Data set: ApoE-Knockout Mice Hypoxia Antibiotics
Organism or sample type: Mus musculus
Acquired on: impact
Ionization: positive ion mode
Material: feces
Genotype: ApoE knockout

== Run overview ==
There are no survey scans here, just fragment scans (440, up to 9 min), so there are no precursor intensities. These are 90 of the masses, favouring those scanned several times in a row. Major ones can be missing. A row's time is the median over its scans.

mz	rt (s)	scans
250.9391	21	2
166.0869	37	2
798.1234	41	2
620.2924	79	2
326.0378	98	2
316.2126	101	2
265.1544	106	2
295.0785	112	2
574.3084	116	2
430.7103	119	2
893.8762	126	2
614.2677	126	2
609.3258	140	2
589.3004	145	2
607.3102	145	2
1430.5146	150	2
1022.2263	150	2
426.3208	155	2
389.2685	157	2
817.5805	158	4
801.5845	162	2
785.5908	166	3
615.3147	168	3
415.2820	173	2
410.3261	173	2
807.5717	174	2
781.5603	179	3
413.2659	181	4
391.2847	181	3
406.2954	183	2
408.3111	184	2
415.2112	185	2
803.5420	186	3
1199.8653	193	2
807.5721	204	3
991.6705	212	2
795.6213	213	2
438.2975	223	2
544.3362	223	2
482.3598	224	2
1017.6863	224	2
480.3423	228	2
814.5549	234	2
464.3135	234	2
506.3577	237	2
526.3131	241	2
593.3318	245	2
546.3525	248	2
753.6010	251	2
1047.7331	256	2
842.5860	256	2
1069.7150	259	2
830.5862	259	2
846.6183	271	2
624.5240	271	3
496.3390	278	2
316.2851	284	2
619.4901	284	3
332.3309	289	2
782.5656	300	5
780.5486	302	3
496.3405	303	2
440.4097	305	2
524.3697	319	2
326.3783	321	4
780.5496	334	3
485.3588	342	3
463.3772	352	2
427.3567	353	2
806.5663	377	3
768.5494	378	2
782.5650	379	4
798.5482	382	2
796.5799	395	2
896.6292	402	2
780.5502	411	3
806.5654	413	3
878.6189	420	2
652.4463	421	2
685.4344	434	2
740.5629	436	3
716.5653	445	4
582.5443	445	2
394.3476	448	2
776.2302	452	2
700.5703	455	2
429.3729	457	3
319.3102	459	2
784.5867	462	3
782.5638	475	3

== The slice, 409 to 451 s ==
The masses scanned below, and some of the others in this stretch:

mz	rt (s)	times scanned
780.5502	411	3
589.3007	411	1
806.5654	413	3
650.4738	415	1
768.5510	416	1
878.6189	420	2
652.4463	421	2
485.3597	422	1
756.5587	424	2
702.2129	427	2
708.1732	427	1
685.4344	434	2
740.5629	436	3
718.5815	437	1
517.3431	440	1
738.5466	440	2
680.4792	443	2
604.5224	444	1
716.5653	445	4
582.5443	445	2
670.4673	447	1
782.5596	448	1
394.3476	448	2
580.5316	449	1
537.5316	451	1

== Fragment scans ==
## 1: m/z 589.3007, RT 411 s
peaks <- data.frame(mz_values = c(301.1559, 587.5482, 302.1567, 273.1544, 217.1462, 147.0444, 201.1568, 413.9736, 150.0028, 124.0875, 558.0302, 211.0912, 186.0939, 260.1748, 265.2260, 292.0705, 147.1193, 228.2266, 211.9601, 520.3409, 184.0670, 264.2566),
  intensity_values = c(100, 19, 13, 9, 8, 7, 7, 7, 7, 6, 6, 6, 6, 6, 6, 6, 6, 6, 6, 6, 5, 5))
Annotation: Tentative composition C33H41N4O6+. (p = 0.72). Likely class: Tetrapyrroles and derivatives. A better scan would help confirm this.
Chance of each structure for C33H40N4O6 [M+H]+: CCC1=C(C)C(=Cc2[nH]c(Cc3[nH]c(C=C4NC(=O)C(C)=C4CC)c(C)c3CCC(=O)O)c(CCC(=O)O)c2C)NC1=O: 0.18; CCC1=C(C)C(Cc2[nH]c(Cc3[nH]c(CC4=NC(=O)C(C)=C4CC)c(C)c3CCC(=O)O)c(CCC(=O)O)c2C)=NC1=O: 0.04; CCc1c(CC2=NC(=O)C(CCC(=O)O)=C2C)[nH]c(Cc2[nH]c(CC3=NC(=O)C(CCC(=O)O)=C3C)c(C)c2CC)c1C: 0.03; something else: 0.75
Peak formulas, by exact mass: 124.0875 C6H10N3+; 147.0444 C9H7O2+; 150.0028 C3H4NO6+; 211.0912 C6H15N2O6+; 217.1462 C12H17N4+; 260.1748 C15H22N3O+; 273.1544 C11H21N4O4+; 292.0705 C16H10N3O3+; 301.1559 C17H21N2O3+

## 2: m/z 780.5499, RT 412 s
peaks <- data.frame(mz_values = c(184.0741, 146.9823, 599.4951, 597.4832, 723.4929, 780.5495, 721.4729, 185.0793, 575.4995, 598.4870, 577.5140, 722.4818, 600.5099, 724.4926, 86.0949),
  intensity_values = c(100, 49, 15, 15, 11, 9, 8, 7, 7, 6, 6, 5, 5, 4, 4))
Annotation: Tentative composition C42H80NNaO8P+. (p = 0.62). Likely class: Glycerophospholipids.
Peak formulas, by exact mass: 146.9823 C2H5NaO4P+; 723.4929 C39H73NaO8P+ loss of C3H7N; 724.4926 C38H72NNaO8P+ loss of C4H8; 780.5495 C42H80NNaO8P+ precursor

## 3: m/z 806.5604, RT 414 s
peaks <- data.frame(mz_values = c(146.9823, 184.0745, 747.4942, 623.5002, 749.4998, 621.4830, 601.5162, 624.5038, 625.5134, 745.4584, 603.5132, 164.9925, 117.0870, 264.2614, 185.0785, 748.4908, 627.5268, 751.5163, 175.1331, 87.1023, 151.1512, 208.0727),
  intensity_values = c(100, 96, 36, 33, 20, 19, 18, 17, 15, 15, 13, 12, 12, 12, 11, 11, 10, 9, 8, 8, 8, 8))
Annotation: Composition C46H81NO8P+; not identified further. (p = 0.91). Likely class: Glycerophospholipids. A better scan would help confirm this.
Peak formulas, by exact mass: 175.1331 C9H19O3+; 208.0727 C7H15NO4P+; 621.4830 C34H70O7P+; 747.4942 C43H72O8P+ loss of C3H9N; 748.4908 C42H71NO8P+ loss of C4H10

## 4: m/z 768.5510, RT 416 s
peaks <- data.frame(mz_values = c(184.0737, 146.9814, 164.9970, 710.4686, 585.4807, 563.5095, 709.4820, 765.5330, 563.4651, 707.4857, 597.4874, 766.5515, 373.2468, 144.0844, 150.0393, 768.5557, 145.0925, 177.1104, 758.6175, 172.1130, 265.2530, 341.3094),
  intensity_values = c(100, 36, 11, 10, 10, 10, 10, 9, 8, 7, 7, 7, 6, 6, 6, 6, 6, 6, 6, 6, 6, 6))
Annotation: Tentative composition C43H79NO8P+.
Peak formulas, by exact mass: 150.0393 C4H8NO5+; 172.1130 C12H14N+; 184.0737 C5H15NO4P+; 265.2530 C18H33O+; 709.4820 C40H70O8P+ loss of C3H9N

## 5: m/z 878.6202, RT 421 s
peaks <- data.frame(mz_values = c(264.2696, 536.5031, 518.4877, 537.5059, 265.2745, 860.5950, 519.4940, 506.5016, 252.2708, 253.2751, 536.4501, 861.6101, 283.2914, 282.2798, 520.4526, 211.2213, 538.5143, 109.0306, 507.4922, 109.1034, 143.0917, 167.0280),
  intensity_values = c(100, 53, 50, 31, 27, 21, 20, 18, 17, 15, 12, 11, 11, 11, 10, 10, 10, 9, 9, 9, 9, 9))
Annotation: Tentatively the lipid Hex2Cer 34:1;O3 (C46H87NO14, [M+H]+). A better scan would help confirm this. (p = 0.83).
Peak formulas, by exact mass: 252.2708 C17H34N+; 264.2696 C18H34N+; 282.2798 C18H36NO+; 536.4501 C29H62NO7+; 536.5031 C34H66NO3+

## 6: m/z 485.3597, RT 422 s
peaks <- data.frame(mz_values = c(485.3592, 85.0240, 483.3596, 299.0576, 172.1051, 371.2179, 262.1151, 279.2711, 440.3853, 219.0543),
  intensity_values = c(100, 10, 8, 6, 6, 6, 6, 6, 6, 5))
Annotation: Tentative composition C29H50NaO4+. Another ion of the same compound would help confirm this.

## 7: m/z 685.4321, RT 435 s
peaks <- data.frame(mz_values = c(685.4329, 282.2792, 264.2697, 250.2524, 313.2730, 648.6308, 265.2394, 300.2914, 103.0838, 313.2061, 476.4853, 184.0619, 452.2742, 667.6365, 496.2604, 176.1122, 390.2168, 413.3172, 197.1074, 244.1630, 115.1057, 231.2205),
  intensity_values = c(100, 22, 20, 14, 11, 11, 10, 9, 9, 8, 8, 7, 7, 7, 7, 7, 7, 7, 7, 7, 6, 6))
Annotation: Tentative composition C42H63NaO4P+. Another ion of the same compound would help confirm this.

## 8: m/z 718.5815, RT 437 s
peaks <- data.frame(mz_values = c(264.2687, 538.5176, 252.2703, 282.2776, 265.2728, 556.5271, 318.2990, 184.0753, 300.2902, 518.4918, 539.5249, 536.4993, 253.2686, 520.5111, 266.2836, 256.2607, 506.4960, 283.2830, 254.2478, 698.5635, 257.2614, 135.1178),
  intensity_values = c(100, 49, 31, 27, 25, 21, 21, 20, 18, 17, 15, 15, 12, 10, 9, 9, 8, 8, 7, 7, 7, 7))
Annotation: Likely the lipid HexCer 34:0;O3 (C40H79NO9, [M+H]+). (p = 0.90).
Peak formulas, by exact mass: 135.1178 C10H15+; 184.0753 C12H10NO+; 252.2703 C17H34N+; 254.2478 C16H32NO+; 264.2687 C18H34N+; 266.2836 C18H36N+; 282.2776 C18H36NO+; 300.2902 C18H38NO2+; 318.2990 C18H40NO3+; 506.4960 C33H64NO2+; 520.5111 C34H66NO2+; 538.5176 C34H68NO3+; 539.5249 C38H67O+; 556.5271 C34H70NO4+

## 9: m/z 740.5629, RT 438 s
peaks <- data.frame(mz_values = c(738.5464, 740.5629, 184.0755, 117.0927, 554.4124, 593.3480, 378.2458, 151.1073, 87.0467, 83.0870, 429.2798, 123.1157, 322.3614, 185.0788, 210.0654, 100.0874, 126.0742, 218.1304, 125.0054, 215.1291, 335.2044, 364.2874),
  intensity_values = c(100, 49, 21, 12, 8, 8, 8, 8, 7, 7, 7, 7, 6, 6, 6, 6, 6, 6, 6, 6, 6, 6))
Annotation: Elutes with scan 8, and together they fit one molecule, C40H79NO9, as [M+H]+ there and [M+Na]+ here. Going by this scan only: Tentative composition C42H79NO7P+. A better scan would help confirm this.

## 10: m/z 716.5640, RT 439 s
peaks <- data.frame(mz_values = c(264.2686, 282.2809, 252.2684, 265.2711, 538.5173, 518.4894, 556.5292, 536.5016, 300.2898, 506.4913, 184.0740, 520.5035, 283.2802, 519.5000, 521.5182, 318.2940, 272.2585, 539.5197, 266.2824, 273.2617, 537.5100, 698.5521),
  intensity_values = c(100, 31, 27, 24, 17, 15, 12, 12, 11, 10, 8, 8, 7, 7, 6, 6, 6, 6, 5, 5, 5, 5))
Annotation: C40H78NO9+; most likely C40H77NO9 as [M+H]+. No structure assigned. (p = 0.96). Likely class: Sphingolipids.
Peak formulas, by exact mass: 252.2684 C17H34N+; 264.2686 C18H34N+; 266.2824 C18H36N+; 272.2585 C16H34NO2+; 282.2809 C18H36NO+; 300.2898 C18H38NO2+; 506.4913 C33H64NO2+; 536.5016 C34H66NO3+; 538.5173 C34H68NO3+; 556.5292 C34H70NO4+; 698.5521 C40H76NO8+ loss of H2O

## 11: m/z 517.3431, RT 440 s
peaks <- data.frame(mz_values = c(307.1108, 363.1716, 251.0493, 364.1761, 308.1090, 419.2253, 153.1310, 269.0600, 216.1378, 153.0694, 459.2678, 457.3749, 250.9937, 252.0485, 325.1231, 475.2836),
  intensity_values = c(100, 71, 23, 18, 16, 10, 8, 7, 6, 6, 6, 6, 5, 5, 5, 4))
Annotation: C31H50O4P+; most likely C31H49O4P as [M+H]+. No structure assigned. (p = 0.92). Likely class: Organic phosphoric acids and derivatives.
Chance of each structure for C31H49O4P [M+H]+: CC(C)OP(=O)(Oc1ccc(C(C)(C)C)cc1C(C)(C)C)Oc1ccc(C(C)(C)C)cc1C(C)(C)C (in silico): 0.14; CCCOP(=O)(Oc1ccc(C(C)(C)C)cc1C(C)(C)C)Oc1ccc(C(C)(C)C)cc1C(C)(C)C (in silico): 0.06; something else: 0.80
Peak formulas, by exact mass: 153.0694 C12H9+; 307.1108 C16H20O4P+; 363.1716 C20H28O4P+; 459.2678 C27H40O4P+ loss of C4H10

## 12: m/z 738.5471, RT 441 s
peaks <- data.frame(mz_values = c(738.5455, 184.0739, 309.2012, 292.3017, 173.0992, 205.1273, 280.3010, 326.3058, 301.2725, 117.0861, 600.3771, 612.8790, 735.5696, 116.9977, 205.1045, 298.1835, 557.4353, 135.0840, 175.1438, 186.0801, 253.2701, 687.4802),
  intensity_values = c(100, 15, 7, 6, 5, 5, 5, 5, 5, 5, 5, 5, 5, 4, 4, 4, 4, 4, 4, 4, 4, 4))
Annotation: Comes out with scan 10, and the two masses fit one molecule, C40H77NO9, as [M+H]+ there and [M+Na]+ here. Without that clue: Tentatively the lipid PC O-34:5 (C42H76NO7P, [M+H]+). A better scan would help confirm this. (p = 0.69).
Peak formulas, by exact mass: 184.0739 C5H15NO4P+; 280.3010 C19H38N+; 292.3017 C20H38N+; 298.1835 C19H24NO2+; 301.2725 C18H37O3+; 326.3058 C20H40NO2+; 738.5455 C42H77NO7P+ precursor

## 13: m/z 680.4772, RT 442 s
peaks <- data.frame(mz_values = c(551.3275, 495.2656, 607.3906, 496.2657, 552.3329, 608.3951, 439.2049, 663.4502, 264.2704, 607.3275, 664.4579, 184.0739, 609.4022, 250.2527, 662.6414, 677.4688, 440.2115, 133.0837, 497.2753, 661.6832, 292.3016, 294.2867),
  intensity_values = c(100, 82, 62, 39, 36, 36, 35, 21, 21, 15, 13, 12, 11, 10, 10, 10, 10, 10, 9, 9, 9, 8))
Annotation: Tentative composition C42H67NO4P+. (p = 0.85). Likely class: Organic phosphoric acids and derivatives.
Peak formulas, by exact mass: 184.0739 C5H15NO4P+; 250.2527 C17H32N+; 264.2704 C18H34N+; 292.3016 C20H38N+; 439.2049 C26H32O4P+; 495.2656 C30H40O4P+; 496.2657 C29H39NO4P+; 551.3275 C34H48O4P+; 607.3906 C38H56O4P+ loss of C4H11N; 663.4502 C42H64O4P+ loss of NH3

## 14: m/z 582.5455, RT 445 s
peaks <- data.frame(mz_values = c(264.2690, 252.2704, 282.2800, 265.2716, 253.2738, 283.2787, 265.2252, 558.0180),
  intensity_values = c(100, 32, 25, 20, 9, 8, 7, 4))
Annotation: Tentatively the lipid Cer 36:1;O3 (C36H71NO4, [M+H]+). (p = 0.53).
Peak formulas, by exact mass: 252.2704 C17H34N+; 264.2690 C18H34N+; 282.2800 C18H36NO+

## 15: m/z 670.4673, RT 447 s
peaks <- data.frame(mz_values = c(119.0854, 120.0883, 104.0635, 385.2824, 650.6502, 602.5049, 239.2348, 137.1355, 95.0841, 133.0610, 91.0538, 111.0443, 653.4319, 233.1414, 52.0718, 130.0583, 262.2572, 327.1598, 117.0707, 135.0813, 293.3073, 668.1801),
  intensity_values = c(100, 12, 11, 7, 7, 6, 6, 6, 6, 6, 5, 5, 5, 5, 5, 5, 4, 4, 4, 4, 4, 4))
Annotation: Tentative composition C40H64NO7+. A better scan would help confirm this. (p = 0.72).
Peak formulas, by exact mass: 91.0538 C7H7+; 111.0443 C6H7O2+; 117.0707 C9H9+; 119.0854 C9H11+; 135.0813 C9H11O+; 327.1598 C20H23O4+

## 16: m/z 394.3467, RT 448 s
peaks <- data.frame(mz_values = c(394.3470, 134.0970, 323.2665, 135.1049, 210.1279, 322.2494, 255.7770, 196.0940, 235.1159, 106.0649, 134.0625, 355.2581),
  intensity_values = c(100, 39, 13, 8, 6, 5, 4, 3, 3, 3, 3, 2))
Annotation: [M+H]+ of C28H43N, probably DODPA, CC(C)(C)CC(C)(C)c1ccc(Nc2ccc(C(C)(C)CC(C)(C)C)cc2)cc1. (p = 0.76).
Chance of each structure for C28H43N [M+H]+: DODPA, CC(C)(C)CC(C)(C)c1ccc(Nc2ccc(C(C)(C)CC(C)(C)C)cc2)cc1: 0.76; something else: 0.24
Peak formulas, by exact mass: 106.0649 C7H8N+; 134.0970 C9H12N+; 210.1279 C15H16N+; 394.3470 C28H44N+ precursor

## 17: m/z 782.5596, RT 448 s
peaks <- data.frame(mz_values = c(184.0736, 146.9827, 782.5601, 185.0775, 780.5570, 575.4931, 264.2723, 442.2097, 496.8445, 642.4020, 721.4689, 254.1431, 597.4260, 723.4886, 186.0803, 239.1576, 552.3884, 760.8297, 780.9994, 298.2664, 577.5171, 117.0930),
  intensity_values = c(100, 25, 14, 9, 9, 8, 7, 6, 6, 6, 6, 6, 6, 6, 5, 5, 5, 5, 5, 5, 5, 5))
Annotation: Likely the lipid PC 36:4 (C44H80NO8P, [M+H]+). A better scan would help confirm this. (p = 0.77).
Peak formulas, by exact mass: 184.0736 C5H15NO4P+; 597.4260 C34H62O6P+

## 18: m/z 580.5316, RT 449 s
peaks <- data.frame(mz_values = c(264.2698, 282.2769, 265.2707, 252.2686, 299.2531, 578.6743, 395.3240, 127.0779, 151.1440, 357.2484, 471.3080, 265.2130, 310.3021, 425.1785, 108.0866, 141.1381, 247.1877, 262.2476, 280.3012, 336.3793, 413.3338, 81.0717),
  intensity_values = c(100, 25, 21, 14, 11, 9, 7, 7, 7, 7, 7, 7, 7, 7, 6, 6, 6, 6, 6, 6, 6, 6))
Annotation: Likely the lipid Cer 36:2;O3 (C36H69NO4, [M+H]+). (p = 0.76).
Peak formulas, by exact mass: 252.2686 C17H34N+; 264.2698 C18H34N+; 280.3012 C19H38N+

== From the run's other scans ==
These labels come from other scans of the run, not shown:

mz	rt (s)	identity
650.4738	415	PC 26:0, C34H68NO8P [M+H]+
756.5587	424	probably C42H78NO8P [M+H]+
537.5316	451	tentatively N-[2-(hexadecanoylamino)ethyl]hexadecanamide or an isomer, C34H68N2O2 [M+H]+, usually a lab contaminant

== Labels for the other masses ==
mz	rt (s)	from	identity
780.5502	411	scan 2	tentatively C42H80NNaO8P+
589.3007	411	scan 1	tentatively C33H41N4O6+
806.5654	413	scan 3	probably C46H81NO8P+
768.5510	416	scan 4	tentatively C43H79NO8P+
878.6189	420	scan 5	tentatively Hex2Cer 34:1;O3, C46H87NO14 [M+H]+
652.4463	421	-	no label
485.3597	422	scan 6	tentatively C29H50NaO4+
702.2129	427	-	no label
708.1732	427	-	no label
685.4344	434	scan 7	tentatively C42H63NaO4P+
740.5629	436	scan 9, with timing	tentatively C42H79NO7P+, though it may just be [M+Na]+ of the molecule that gives 718.5815 (likely HexCer 34:0;O3)
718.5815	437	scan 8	likely HexCer 34:0;O3, C40H79NO9 [M+H]+
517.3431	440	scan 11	probably C31H49O4P [M+H]+
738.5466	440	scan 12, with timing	tentatively PC O-34:5, C42H76NO7P [M+H]+, though it may just be [M+Na]+ of the molecule that gives 716.5653 (C40H77NO9)
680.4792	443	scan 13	tentatively C42H67NO4P+
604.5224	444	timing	probably [M+Na]+ of the molecule that gives 582.5443 (tentatively Cer 36:1;O3)
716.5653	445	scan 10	probably C40H77NO9 [M+H]+
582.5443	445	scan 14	tentatively Cer 36:1;O3, C36H71NO4 [M+H]+
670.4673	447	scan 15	tentatively C40H64NO7+
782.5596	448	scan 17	likely PC 36:4, C44H80NO8P [M+H]+
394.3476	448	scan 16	likely DODPA, C28H43N [M+H]+, usually a lab contaminant
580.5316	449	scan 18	likely Cer 36:2;O3, C36H69NO4 [M+H]+

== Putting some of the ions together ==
- At 445 s, 2 masses probably come from one molecule, tentatively Cer 36:1;O3 (C36H71NO4): 582.5443 [M+H]+ and 604.5224 [M+Na]+.